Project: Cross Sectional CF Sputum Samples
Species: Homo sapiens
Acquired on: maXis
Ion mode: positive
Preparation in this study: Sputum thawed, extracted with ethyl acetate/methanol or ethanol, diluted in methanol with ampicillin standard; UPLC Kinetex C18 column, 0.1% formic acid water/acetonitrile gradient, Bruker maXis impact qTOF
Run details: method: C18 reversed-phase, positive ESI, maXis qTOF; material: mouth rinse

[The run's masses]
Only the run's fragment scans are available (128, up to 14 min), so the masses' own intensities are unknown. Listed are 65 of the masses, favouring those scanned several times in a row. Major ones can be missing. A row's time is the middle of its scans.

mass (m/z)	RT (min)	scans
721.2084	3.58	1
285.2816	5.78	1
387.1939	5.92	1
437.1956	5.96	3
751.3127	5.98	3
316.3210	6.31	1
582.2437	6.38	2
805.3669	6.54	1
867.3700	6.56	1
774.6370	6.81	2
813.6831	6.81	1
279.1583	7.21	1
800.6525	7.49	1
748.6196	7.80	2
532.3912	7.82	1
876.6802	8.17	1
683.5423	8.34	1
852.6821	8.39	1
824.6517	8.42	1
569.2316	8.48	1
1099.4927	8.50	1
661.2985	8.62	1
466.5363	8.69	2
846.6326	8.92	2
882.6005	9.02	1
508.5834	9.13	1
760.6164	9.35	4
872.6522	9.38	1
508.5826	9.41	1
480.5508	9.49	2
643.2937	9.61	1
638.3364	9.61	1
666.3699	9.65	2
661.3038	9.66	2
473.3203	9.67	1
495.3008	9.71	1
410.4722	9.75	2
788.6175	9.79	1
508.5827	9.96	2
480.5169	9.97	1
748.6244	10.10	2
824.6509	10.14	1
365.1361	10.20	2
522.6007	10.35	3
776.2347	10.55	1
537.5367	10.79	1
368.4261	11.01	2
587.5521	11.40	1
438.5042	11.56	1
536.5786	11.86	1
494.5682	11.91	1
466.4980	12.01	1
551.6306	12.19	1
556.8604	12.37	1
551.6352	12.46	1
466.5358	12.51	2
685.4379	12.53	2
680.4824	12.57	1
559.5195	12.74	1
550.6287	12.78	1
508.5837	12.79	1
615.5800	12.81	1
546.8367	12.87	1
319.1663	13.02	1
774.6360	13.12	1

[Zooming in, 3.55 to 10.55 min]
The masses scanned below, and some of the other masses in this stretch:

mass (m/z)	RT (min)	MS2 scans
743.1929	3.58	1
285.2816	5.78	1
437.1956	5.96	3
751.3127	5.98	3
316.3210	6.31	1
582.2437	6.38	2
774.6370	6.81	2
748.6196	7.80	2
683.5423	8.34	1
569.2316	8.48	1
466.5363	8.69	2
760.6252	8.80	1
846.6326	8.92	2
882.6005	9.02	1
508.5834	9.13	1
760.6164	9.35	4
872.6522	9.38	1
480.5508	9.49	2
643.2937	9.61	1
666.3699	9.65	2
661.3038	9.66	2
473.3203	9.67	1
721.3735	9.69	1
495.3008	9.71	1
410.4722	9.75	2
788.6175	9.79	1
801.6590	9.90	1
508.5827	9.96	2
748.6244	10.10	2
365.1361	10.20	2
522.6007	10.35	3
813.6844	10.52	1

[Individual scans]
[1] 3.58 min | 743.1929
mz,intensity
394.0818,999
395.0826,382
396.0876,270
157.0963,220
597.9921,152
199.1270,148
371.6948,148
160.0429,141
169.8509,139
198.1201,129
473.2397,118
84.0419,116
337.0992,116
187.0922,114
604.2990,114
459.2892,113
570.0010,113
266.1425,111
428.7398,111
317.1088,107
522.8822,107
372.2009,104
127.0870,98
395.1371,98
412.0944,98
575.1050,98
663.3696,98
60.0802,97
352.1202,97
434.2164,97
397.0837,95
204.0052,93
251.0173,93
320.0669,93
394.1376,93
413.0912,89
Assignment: Not annotated.

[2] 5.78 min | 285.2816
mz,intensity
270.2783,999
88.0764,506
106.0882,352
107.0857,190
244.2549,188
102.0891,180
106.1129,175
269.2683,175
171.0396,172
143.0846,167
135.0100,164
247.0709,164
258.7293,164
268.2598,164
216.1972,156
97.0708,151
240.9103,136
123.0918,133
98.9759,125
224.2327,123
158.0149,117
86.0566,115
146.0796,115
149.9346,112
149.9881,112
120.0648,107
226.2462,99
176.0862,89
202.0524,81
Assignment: No confident match or formula.

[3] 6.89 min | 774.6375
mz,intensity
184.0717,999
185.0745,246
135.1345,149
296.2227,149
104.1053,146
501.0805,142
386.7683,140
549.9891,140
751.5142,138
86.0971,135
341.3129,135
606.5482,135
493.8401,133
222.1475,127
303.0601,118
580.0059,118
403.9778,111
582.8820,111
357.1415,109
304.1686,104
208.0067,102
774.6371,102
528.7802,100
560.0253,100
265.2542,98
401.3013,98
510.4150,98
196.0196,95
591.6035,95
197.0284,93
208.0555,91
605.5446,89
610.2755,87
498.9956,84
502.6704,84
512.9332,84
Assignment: ether phosphatidylcholine; PC O-36:1; C44H88NO7P; [M+H]+.
Fragment ions: 86.0971: C5H12N+ | 222.1475: C13H20NO2+ | 265.2542: C18H33O+ | 296.2227: C17H30NO3+ | 591.6035: C40H79O2+ | 606.5482: C38H72NO4+ | 774.6371: C44H89NO7P+ (precursor)

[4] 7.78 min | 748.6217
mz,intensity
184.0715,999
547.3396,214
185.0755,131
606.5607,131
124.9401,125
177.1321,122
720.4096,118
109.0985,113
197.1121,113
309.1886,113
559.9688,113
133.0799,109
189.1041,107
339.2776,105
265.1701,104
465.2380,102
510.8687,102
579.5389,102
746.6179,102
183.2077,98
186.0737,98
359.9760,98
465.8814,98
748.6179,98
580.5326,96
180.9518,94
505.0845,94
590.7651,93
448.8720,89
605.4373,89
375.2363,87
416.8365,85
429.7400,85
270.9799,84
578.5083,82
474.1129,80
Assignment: ether phosphatidylcholine; PC O-34:0; C42H86NO7P; [M+H]+.
Fragment ions: 579.5389: C40H69NO+• | 580.5326: C36H70NO4+ | 606.5607: C35H77NO4P+ | 748.6179: C42H87NO7P+ (precursor)

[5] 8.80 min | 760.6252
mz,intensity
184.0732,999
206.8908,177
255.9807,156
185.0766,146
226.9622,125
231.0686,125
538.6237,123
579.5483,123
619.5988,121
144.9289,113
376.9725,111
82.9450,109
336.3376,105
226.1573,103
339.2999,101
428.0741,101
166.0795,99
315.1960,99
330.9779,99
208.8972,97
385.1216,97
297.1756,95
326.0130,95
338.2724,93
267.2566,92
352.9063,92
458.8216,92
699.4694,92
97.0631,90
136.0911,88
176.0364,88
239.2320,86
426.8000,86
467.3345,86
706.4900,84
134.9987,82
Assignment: Tentative composition C43H87NO7P+. A better scan would help confirm this.
Fragment ions: 184.0732: C5H15NO4P+ | 226.1573: C9H25NO3P+ | 315.1960: C20H27O3+ | 579.5483: C41H71O+ | 619.5988: C41H79O3+

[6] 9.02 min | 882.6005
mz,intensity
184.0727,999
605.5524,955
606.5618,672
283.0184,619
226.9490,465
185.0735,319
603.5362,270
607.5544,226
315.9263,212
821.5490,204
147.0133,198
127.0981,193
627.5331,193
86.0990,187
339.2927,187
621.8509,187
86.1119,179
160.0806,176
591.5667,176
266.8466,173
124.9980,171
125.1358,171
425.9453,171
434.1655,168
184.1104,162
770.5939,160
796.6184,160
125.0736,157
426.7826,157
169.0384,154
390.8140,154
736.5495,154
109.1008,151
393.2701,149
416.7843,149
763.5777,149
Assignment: C52H85NO8P+; most likely C52H84NO8P as [M+H]+. No structure assigned. Class: Glycerophospholipids.
Fragment ions: 109.1008: C8H13+ | 184.0727: C5H15NO4P+ | 184.1104: C6H19NO3P+ | 339.2927: C24H37N+• | 603.5362: C39H71O4+ | 605.5524: C39H73O4+ | 627.5331: C41H71O4+ | 763.5777: C49H80O4P+ | 821.5490: C50H78O7P+ (loss of C2H7NO)

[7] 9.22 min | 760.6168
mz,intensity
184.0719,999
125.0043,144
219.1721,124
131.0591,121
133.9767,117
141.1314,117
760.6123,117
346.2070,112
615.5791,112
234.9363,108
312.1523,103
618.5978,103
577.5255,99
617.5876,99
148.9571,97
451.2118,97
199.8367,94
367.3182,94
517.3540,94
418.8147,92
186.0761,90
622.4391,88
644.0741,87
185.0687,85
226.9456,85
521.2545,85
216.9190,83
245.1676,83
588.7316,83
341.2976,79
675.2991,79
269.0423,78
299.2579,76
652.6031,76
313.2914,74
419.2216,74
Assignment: Level 3: PC O-35:1 | C43H86NO7P | [M+H]+.
Fragment ions: 299.2579: C18H35O3+ | 367.3182: C23H43O3+ | 617.5876: C41H77O3+ | 618.5978: C37H81NO3P+ | 760.6123: C43H87NO7P+ (precursor)

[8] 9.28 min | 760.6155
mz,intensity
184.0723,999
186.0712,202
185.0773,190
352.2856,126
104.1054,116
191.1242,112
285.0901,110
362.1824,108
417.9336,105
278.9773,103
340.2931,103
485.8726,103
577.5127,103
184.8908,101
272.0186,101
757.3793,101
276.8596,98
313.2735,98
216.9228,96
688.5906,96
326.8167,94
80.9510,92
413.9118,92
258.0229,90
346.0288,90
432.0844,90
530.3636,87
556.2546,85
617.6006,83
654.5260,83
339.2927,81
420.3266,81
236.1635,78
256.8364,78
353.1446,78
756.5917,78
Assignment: Tentative composition C43H87NO7P+. A better scan would help confirm this.

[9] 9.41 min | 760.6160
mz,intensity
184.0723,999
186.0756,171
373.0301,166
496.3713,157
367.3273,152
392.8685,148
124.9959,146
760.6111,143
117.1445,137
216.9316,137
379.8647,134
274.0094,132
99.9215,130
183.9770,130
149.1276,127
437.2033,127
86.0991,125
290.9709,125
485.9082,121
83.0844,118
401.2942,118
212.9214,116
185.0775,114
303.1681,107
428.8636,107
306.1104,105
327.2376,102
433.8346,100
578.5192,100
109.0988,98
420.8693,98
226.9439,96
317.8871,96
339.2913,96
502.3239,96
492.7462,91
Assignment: [M+H]+ of PC O-35:1, C43H86NO7P (rule-based lipid annotation).
Fragment ions: 83.0844: C6H11+ | 184.0723: C5H15NO4P+

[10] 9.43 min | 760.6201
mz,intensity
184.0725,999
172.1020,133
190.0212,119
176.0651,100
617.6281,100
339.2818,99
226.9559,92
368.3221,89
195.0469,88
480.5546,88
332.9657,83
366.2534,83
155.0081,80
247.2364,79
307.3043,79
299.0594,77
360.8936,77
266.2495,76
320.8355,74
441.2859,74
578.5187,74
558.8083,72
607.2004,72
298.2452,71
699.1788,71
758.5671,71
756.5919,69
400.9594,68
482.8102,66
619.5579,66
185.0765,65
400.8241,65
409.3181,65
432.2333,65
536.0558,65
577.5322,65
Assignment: [M+H]+ of PC O-35:1, C43H86NO7P (rule-based lipid annotation).
Fragment ions: 184.0725: C5H15NO4P+ | 266.2495: C17H32NO+

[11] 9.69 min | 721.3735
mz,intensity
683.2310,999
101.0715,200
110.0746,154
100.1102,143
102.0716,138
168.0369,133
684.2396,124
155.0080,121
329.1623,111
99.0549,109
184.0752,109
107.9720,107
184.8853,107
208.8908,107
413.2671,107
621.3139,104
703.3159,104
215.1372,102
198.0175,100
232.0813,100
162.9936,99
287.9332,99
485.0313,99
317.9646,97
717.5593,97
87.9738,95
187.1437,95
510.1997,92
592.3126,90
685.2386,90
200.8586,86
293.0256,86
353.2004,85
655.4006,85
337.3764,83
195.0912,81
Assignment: No confident match or formula.

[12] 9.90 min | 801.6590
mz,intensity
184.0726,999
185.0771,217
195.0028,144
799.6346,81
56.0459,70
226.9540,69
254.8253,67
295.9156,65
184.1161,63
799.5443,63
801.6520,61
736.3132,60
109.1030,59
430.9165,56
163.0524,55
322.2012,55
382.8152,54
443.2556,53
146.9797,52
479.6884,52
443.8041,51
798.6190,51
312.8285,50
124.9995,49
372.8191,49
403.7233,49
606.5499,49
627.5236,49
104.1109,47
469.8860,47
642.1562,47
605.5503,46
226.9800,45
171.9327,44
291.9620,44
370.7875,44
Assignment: A weak lead: PC O-38:2, C46H90NO7P, [M+H]+. What was isolated is the M+1 isotope of that ion.

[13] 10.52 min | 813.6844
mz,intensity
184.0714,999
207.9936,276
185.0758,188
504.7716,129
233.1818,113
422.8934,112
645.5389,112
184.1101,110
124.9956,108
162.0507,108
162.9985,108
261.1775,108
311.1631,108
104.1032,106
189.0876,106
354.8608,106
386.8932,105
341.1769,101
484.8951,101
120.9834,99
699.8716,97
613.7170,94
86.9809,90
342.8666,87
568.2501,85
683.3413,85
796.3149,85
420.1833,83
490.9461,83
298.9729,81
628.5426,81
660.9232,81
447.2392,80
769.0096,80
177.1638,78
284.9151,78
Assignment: Tentative composition C47H94N2O6P+.

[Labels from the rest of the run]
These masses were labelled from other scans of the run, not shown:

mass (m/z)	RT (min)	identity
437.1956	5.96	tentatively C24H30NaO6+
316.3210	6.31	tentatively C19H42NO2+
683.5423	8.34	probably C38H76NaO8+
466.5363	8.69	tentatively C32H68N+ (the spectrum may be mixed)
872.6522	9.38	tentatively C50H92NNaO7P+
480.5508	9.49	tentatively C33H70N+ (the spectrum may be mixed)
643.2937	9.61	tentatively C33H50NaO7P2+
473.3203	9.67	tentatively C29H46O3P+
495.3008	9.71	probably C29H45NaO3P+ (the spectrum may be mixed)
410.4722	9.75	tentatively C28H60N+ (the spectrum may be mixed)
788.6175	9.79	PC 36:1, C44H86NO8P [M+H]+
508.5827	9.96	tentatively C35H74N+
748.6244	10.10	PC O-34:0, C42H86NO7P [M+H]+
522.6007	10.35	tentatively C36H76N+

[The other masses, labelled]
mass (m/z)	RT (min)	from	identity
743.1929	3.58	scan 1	unassigned
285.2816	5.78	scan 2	unassigned
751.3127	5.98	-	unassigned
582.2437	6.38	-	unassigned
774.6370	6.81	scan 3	PC O-36:1, C44H88NO7P [M+H]+
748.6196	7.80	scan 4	PC O-34:0, C42H86NO7P [M+H]+
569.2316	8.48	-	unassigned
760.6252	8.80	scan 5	tentatively C43H87NO7P+
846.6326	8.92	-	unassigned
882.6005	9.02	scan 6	probably C52H84NO8P [M+H]+
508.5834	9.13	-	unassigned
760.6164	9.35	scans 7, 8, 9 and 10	PC O-35:1, C43H86NO7P [M+H]+
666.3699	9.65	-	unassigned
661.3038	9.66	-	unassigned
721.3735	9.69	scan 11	unassigned
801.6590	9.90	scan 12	perhaps an isotope peak of C46H91NO7P+
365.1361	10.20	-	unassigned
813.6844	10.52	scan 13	tentatively C47H94N2O6P+